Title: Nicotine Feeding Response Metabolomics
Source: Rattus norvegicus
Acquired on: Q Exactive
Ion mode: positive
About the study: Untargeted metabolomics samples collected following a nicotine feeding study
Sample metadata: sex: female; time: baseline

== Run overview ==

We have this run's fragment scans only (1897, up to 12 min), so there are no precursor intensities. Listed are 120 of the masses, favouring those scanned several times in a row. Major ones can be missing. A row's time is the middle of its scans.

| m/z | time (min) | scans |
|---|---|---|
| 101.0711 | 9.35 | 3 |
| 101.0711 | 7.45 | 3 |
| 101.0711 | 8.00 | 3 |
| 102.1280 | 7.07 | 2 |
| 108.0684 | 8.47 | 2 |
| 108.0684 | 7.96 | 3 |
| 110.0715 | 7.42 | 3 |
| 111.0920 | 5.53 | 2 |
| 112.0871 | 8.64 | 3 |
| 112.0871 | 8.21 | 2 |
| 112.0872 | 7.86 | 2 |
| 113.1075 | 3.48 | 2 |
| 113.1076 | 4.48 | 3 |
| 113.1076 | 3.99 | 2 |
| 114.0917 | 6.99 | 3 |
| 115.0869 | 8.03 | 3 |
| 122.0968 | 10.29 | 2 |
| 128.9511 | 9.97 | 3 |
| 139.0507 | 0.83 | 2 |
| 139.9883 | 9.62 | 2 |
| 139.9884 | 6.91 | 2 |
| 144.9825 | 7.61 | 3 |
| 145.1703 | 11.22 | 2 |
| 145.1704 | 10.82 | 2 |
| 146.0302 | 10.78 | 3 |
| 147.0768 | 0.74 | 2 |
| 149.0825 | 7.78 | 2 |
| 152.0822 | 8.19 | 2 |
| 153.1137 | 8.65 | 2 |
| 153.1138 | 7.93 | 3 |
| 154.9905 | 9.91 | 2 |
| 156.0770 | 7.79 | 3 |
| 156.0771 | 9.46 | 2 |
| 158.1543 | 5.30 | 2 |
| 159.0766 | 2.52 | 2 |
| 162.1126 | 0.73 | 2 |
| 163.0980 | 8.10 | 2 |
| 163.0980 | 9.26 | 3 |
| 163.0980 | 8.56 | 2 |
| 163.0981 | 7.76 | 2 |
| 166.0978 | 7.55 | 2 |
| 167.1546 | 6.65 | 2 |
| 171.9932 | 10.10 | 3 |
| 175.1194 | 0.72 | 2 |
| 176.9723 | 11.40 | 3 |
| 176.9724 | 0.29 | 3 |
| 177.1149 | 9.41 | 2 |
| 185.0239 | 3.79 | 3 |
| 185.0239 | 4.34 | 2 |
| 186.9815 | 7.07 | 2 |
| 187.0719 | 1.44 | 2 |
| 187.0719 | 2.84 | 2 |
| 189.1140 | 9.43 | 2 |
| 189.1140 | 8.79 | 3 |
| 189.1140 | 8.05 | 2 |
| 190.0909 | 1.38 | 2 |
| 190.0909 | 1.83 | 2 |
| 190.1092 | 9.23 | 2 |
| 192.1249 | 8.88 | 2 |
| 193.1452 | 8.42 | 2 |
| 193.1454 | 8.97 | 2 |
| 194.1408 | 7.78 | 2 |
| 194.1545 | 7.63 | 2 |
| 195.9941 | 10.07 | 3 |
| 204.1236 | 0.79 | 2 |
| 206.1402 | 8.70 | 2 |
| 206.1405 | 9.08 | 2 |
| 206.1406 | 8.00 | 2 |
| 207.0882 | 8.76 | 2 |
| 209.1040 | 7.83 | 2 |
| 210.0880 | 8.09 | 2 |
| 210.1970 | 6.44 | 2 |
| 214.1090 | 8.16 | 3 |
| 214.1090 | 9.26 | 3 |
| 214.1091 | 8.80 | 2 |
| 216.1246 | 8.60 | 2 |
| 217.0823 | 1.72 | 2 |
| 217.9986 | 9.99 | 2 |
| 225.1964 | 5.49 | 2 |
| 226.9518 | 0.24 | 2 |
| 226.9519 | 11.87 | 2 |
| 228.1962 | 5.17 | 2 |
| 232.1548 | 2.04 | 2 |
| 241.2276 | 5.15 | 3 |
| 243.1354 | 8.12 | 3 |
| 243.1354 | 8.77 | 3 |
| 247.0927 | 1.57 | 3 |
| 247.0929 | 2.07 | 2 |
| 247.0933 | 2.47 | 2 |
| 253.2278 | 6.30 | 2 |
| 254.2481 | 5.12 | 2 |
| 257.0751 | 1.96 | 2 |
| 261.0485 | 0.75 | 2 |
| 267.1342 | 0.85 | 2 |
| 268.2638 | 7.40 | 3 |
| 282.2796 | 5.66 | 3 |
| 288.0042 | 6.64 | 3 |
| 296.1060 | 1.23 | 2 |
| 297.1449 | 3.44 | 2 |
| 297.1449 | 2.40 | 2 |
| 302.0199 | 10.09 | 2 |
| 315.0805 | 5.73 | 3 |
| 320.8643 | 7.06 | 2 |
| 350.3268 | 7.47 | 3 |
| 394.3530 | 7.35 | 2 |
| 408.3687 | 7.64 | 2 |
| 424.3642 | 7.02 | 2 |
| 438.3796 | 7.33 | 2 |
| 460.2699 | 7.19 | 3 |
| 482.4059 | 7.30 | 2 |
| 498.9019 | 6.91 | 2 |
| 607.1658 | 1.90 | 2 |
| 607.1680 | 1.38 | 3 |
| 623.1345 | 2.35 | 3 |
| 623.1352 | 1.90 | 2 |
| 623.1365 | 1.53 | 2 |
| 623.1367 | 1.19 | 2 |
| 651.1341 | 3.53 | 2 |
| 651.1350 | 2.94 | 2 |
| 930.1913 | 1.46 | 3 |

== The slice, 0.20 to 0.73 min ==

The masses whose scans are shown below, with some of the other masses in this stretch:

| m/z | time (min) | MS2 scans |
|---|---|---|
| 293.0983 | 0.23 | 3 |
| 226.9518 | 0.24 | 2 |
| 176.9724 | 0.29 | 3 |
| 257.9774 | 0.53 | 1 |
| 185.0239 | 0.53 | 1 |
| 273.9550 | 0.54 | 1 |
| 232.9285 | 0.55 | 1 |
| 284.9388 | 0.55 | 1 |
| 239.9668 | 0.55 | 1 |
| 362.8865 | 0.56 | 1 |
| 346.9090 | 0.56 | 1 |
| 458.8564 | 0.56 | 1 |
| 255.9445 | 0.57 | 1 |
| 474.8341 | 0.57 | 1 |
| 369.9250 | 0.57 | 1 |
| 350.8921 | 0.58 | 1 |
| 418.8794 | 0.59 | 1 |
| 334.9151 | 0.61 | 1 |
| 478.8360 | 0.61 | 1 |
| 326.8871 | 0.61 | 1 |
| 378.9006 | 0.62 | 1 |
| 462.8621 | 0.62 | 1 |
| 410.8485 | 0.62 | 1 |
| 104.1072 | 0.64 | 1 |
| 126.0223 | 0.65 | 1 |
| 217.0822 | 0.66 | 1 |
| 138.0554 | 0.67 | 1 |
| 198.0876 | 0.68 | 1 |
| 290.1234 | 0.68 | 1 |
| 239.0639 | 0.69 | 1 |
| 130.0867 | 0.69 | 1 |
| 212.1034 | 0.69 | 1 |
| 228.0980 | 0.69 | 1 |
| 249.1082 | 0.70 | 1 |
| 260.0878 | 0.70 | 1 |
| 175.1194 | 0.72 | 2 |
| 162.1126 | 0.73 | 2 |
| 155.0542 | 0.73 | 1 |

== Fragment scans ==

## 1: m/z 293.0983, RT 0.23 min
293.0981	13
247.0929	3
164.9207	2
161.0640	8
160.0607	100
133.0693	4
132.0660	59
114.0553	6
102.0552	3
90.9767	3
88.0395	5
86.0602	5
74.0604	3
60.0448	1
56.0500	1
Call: [M+H]+ of EDTA (C10H16N2O8); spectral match. C(=O)(O)CN(CCN(CC(=O)O)CC(=O)O)CC(=O)O.
Peak assignments:
- 56.0500 C3H6N+
- 60.0448 C2H6NO+
- 74.0604 C3H8NO+
- 86.0602 C4H8NO+
- 88.0395 C3H6NO2+
- 102.0552 C4H8NO2+
- 114.0553 C5H8NO2+
- 132.0660 C5H10NO3+
- 160.0607 C6H10NO4+ (piece *CCN(CC(=O)O)CC(=O)O)
- 247.0929 C9H15N2O6+ (CH2O2 lost)
- 293.0981 C10H17N2O8+ (precursor)

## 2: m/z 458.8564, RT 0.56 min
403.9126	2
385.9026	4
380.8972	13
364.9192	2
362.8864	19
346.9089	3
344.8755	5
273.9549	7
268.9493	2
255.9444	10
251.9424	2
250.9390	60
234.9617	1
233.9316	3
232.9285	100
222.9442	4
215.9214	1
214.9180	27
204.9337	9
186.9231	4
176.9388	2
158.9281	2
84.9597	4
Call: Reads as inorganic or metal-containing ion.

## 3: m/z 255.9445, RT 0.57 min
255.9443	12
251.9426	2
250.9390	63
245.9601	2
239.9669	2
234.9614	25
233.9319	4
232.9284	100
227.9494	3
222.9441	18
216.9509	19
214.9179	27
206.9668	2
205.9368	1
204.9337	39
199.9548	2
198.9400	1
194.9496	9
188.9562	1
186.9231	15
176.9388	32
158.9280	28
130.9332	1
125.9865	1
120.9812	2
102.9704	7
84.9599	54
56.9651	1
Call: Reads as inorganic or metal-containing ion.

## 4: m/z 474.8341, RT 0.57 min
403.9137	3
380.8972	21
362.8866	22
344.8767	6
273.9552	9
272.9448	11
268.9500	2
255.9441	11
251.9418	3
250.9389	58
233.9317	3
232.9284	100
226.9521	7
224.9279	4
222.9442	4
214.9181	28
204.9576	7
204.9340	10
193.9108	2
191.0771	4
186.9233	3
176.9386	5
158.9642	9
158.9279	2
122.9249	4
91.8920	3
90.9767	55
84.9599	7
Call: Reads as inorganic or metal-containing ion.

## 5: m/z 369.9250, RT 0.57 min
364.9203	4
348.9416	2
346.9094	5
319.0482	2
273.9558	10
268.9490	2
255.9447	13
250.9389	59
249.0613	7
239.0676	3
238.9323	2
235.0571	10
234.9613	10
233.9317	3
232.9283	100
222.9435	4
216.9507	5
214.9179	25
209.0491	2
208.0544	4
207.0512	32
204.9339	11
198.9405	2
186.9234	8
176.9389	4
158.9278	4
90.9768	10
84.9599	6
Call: Reads as inorganic or metal-containing ion.

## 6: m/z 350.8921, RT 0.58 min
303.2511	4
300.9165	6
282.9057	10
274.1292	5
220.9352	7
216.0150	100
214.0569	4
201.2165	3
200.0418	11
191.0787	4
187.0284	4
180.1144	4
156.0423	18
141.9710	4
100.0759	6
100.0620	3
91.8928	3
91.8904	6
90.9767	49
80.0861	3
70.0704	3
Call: Reads as inorganic or metal-containing ion.

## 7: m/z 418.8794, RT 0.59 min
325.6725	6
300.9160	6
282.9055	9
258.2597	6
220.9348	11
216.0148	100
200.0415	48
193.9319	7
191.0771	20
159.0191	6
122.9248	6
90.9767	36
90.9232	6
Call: Reads as inorganic or metal-containing ion. This scan alone may not settle the call.

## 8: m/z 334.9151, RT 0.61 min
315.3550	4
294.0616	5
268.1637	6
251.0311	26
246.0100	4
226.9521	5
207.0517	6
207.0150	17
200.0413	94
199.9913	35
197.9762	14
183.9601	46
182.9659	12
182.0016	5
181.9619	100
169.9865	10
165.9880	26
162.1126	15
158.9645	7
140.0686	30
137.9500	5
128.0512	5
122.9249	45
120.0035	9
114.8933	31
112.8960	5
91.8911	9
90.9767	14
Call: Reads as inorganic or metal-containing ion. This scan alone may not settle the call.

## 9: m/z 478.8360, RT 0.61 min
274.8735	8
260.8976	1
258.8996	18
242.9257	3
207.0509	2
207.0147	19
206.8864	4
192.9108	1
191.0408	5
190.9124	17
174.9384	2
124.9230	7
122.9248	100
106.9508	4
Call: Reads as inorganic or metal-containing ion.

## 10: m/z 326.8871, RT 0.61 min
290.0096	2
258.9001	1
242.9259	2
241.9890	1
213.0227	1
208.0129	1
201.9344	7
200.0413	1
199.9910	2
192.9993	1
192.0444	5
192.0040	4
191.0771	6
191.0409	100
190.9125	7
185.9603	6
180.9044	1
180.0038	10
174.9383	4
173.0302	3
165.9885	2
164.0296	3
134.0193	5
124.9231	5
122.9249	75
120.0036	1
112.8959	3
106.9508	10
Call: Reads as inorganic or metal-containing ion.

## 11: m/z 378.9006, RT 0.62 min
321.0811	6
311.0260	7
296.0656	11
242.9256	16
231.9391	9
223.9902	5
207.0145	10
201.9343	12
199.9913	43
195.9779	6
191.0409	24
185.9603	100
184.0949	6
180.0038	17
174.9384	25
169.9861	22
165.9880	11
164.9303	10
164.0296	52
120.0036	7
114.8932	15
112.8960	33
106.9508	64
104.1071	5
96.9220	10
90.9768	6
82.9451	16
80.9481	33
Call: Reads as inorganic or metal-containing ion.

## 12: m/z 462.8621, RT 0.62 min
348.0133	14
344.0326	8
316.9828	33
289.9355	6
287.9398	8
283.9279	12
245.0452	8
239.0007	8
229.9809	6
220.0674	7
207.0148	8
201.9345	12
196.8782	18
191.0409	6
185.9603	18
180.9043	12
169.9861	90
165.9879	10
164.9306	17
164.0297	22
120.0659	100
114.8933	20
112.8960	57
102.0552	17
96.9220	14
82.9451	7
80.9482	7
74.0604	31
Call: Reads as inorganic or metal-containing ion. This scan alone may not settle the call.

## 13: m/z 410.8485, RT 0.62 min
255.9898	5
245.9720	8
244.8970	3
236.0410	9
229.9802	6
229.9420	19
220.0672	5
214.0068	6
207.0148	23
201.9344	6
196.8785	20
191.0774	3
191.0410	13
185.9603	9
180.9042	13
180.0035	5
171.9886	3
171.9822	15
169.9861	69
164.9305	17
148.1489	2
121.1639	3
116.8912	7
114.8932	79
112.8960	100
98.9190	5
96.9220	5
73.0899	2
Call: Reads as inorganic or metal-containing ion.

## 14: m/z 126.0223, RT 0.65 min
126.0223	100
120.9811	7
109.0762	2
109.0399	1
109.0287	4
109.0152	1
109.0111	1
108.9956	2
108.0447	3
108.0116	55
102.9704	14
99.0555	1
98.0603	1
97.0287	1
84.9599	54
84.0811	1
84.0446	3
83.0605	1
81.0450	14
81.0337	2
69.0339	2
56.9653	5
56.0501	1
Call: C2H7NO3S, seen as [M+H]+; assigned to Taurine, NCCS(=O)(=O)O.

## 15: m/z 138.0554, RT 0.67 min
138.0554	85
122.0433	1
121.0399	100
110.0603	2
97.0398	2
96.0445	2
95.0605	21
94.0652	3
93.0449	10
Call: Tentative composition C7H8NO2+. Much of the strong signal is not assigned to this ion.

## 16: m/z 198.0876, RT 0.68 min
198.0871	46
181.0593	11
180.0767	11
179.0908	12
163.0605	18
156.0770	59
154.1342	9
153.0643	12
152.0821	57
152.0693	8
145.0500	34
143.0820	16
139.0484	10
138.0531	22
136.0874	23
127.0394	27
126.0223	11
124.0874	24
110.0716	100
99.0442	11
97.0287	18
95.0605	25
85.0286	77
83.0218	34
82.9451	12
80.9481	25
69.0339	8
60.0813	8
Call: Level 4: C8H11N3O3 | [M+H]+.
Peak assignments:
- 69.0339 C4H5O+
- 85.0286 C4H5O2+
- 95.0605 C5H7N2+
- 97.0287 C5H5O2+
- 99.0442 C5H7O2+ (C3H5N3O lost)
- 110.0716 C5H8N3+ (C3H4O3 lost)
- 124.0874 C6H10N3+ (C2H2O3 lost)
- 127.0394 C6H7O3+ (C2H5N3 lost)
- 136.0874 C7H10N3+ (CH2O3 lost)
- 143.0820 C6H11N2O2+ (C2HNO lost)
- 152.0821 C7H10N3O+ (CH2O2 lost)
- 156.0770 C6H10N3O2+ (C2H2O lost)
- 180.0767 C8H10N3O2+ (H2O lost)
- 198.0871 C8H12N3O3+ (precursor)

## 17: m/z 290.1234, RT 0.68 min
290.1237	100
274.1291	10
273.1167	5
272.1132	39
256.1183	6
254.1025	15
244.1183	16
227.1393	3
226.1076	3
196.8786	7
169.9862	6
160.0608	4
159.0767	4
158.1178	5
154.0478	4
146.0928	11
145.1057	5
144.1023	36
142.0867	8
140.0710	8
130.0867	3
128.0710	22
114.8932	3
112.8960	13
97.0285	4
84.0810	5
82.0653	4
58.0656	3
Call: Formula C12H19NO7 ([M+H]+), rings plus double bonds: 4. No structure assigned.
Peak assignments:
- 58.0656 C3H8N+
- 82.0653 C5H8N+
- 84.0810 C5H10N+
- 97.0285 C5H5O2+
- 128.0710 C6H10NO2+
- 130.0867 C6H12NO2+
- 140.0710 C7H10NO2+
- 142.0867 C7H12NO2+
- 144.1023 C7H14NO2+
- 158.1178 C8H16NO2+
- 160.0608 C6H10NO4+
- 226.1076 C11H16NO4+ (CH2O2 + H2O lost)
- 244.1183 C11H18NO5+ (CH2O2 lost)
- 254.1025 C12H16NO5+ (2 H2O lost)
- 272.1132 C12H18NO6+ (H2O lost)
- 290.1237 C12H20NO7+ (precursor)

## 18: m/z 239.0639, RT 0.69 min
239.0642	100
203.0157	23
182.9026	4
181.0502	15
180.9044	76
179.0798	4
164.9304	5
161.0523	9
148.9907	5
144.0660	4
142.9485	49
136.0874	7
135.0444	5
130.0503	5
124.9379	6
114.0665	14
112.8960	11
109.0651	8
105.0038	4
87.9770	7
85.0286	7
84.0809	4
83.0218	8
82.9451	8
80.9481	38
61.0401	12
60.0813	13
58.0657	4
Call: Ion formula C8H12N2NaO5+; adduct and structure open. This ion alone may not settle the call. Much of the strong signal is not assigned to this ion.

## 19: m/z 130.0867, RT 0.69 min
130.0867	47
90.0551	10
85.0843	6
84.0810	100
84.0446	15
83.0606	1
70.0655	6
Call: Tentatively Pipecolic acid, O=C(O)C1CCCCN1 (C6H11NO2, [M+H]+).
Chance of each structure for C6H11NO2 [M+H]+:
- Pipecolic acid, O=C(O)C1CCCCN1 0.69
- not listed 0.31
Peak assignments:
- 70.0655 C4H8N+ (C2H4O2 lost)
- 84.0446 C4H6NO+ (C2H6O lost)
- 84.0810 C5H10N+ (CH2O2 lost)
- 90.0551 C3H8NO2+ (C3H4 lost)
- 130.0867 C6H12NO2+ (precursor)

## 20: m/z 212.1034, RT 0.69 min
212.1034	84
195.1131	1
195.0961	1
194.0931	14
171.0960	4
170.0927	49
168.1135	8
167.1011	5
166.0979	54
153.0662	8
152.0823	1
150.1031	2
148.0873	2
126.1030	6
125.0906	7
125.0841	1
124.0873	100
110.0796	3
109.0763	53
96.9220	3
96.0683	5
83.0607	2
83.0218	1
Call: Tentatively N-Acetyl-1-methyl-histidine, CC(=O)NC(Cc1cn(C)cn1)C(=O)O (C9H13N3O3, [M+H]+). Class: Carboxylic acids and derivatives.
Chance of each structure for C9H13N3O3 [M+H]+:
- N-Acetyl-1-methyl-histidine, CC(=O)NC(Cc1cn(C)cn1)C(=O)O 0.50
- N-Acetyl-3-methylhistidine, CC(=O)NC(Cc1cncn1C)C(=O)O 0.05
- not listed 0.45
Peak assignments:
- 109.0763 C6H9N2+
- 124.0873 C6H10N3+ (C3H4O3 lost)
- 126.1030 C6H12N3+ (C3H2O3 lost)
- 153.0662 C7H9N2O2+ (C2H5NO lost)
- 166.0979 C8H12N3O+ (CH2O2 lost)
- 168.1135 C8H14N3O+ (CO2 lost)
- 170.0927 C7H12N3O2+ (C2H2O lost)
- 194.0931 C9H12N3O2+ (H2O lost)
- 212.1034 C9H14N3O3+ (precursor)

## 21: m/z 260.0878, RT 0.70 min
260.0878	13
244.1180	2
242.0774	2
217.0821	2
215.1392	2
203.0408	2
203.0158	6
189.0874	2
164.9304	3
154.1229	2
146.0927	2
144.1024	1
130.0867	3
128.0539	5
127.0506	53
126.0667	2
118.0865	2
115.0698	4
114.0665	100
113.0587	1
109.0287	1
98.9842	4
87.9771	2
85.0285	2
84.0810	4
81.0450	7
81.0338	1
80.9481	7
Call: Tentative composition C9H14N3O6+.
Peak assignments:
- 81.0450 C4H5N2+
- 114.0665 C4H8N3O+
- 127.0506 C5H7N2O2+
- 260.0878 C9H14N3O6+ (precursor)

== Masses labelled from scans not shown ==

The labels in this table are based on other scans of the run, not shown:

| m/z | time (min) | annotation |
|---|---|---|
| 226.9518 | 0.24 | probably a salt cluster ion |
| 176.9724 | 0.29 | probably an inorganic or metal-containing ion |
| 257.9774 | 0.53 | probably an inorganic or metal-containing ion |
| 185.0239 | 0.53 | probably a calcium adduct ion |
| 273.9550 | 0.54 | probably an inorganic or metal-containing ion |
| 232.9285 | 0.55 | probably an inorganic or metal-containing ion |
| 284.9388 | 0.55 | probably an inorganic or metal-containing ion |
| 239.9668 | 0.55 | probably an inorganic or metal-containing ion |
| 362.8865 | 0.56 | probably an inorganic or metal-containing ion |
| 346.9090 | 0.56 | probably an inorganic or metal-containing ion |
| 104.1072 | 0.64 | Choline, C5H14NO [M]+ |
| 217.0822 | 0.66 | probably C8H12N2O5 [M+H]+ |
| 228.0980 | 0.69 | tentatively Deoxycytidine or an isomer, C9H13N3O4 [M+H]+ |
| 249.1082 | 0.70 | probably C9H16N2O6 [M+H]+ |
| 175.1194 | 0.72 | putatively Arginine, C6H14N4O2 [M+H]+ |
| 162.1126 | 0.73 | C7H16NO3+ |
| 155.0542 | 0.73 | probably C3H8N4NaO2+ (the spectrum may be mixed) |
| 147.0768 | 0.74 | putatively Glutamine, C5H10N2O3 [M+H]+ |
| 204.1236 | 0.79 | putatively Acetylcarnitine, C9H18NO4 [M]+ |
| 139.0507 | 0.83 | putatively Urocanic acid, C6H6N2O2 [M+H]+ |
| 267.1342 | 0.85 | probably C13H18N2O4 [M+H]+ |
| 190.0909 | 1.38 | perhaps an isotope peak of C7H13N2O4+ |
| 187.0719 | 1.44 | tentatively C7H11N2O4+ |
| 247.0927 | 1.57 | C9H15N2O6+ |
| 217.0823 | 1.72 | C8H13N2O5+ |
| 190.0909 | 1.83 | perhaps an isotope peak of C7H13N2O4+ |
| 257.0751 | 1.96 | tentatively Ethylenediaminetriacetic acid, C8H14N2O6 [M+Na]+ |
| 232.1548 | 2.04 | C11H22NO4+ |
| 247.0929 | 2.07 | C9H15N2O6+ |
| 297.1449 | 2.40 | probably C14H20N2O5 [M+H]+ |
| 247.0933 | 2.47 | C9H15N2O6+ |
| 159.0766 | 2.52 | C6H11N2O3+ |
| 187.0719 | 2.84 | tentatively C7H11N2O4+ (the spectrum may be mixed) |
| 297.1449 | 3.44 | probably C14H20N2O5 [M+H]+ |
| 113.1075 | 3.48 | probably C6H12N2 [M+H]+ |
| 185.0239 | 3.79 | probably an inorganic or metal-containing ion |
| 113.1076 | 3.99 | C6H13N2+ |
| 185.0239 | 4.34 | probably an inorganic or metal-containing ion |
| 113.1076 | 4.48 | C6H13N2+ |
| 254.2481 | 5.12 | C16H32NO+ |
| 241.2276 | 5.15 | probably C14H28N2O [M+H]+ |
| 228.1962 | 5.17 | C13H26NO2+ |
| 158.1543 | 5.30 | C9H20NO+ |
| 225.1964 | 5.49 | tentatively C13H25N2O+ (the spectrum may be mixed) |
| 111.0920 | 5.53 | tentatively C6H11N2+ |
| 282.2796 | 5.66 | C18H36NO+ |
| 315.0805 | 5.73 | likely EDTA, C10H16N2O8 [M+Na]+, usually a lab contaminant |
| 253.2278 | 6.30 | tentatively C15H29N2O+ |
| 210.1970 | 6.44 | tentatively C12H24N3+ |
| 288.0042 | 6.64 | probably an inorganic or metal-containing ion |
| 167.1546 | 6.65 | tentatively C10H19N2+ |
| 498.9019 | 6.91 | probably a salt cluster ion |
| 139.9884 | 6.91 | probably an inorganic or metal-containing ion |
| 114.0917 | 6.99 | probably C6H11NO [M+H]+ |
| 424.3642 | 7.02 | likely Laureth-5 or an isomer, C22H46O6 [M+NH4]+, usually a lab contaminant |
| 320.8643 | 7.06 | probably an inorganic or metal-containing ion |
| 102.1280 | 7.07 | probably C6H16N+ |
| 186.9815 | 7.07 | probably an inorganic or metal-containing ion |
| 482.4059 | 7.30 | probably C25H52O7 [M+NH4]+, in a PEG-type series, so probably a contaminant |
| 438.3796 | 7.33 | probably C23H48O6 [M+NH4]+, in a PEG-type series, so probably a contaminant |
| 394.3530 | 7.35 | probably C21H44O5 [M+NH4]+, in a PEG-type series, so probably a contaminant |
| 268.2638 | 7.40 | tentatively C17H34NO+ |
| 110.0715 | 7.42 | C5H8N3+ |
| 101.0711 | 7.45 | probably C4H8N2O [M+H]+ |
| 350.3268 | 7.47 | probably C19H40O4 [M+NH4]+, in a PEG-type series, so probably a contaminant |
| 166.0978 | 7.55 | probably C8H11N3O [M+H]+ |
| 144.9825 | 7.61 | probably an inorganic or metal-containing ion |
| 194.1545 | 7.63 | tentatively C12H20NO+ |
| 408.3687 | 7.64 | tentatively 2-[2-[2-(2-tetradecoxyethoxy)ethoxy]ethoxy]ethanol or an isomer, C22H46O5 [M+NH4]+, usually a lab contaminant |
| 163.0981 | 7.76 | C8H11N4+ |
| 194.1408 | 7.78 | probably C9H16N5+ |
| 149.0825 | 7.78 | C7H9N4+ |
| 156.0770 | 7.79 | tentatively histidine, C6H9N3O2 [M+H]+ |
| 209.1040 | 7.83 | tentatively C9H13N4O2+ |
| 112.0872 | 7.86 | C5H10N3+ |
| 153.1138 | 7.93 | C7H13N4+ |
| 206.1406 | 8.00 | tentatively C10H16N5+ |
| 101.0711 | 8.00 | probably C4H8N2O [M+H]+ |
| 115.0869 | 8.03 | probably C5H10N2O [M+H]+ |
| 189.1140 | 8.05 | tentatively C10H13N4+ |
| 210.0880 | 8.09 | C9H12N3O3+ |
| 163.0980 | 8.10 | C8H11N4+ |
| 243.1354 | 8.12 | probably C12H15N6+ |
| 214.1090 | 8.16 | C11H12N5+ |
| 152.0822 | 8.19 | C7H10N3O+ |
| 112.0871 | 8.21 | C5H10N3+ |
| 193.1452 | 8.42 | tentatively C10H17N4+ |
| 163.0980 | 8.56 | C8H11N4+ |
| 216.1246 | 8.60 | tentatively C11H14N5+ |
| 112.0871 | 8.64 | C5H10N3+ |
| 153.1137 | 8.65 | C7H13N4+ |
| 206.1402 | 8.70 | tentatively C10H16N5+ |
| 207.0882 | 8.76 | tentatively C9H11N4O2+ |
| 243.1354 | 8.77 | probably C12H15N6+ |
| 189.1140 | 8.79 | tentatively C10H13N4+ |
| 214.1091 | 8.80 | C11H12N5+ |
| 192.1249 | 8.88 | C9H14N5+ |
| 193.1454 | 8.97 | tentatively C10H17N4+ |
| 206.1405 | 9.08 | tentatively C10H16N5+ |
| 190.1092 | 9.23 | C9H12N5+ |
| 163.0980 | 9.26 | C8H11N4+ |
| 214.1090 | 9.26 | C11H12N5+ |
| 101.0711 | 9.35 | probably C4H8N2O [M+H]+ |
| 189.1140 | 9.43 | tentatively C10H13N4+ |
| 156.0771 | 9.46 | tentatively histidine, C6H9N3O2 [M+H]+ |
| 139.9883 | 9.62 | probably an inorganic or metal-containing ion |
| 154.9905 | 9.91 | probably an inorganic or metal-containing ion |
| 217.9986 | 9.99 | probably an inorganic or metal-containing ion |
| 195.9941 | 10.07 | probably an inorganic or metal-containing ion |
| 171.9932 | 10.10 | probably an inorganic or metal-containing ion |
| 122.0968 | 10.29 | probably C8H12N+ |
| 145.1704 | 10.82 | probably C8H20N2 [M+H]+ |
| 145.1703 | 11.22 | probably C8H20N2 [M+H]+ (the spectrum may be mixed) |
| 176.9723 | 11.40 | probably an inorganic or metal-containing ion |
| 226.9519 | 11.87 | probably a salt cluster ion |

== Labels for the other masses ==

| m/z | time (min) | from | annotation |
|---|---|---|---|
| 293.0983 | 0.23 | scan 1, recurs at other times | putatively EDTA, C10H16N2O8 [M+H]+, usually a lab contaminant (perhaps background, or a peak's tail) |
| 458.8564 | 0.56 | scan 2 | probably an inorganic or metal-containing ion |
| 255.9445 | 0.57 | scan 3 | probably an inorganic or metal-containing ion |
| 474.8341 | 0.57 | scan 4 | probably an inorganic or metal-containing ion |
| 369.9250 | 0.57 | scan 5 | probably an inorganic or metal-containing ion |
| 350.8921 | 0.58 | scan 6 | probably an inorganic or metal-containing ion |
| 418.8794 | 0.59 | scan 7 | probably an inorganic or metal-containing ion |
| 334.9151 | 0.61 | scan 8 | probably an inorganic or metal-containing ion |
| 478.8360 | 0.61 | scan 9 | probably an inorganic or metal-containing ion |
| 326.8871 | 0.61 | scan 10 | probably an inorganic or metal-containing ion |
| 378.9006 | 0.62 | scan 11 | probably an inorganic or metal-containing ion |
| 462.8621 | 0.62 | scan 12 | probably an inorganic or metal-containing ion |
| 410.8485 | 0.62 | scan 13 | probably an inorganic or metal-containing ion |
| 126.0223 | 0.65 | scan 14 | likely Taurine, C2H7NO3S [M+H]+ |
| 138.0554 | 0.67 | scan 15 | tentatively C7H8NO2+ (the spectrum may be mixed) |
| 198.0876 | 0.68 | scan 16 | probably C8H11N3O3 [M+H]+ |
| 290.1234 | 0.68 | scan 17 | probably C12H19NO7 [M+H]+ |
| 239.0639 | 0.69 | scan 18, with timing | probably [M+Na]+ of the molecule that gives 217.0822 (C8H12N2O5) |
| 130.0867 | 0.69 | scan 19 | tentatively Pipecolic acid, C6H11NO2 [M+H]+ |
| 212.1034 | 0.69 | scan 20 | tentatively N-Acetyl-1-methyl-histidine, C9H13N3O3 [M+H]+ |
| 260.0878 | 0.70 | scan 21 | tentatively C9H14N3O6+ |
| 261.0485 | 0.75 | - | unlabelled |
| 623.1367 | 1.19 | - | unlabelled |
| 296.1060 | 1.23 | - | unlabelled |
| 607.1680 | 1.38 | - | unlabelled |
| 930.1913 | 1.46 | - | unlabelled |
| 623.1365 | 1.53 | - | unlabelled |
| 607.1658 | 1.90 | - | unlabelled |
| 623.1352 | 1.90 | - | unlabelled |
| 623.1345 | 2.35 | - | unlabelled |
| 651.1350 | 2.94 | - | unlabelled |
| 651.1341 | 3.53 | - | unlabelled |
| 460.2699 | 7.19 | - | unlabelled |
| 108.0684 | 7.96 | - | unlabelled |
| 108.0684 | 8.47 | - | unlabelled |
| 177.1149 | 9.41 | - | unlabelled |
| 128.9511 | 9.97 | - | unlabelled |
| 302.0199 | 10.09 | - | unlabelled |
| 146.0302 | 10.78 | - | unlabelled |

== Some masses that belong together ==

- At 0.66 min, 2 masses probably come from one molecule, C8H12N2O5: 217.0822 [M+H]+ and 239.0639 [M+Na]+.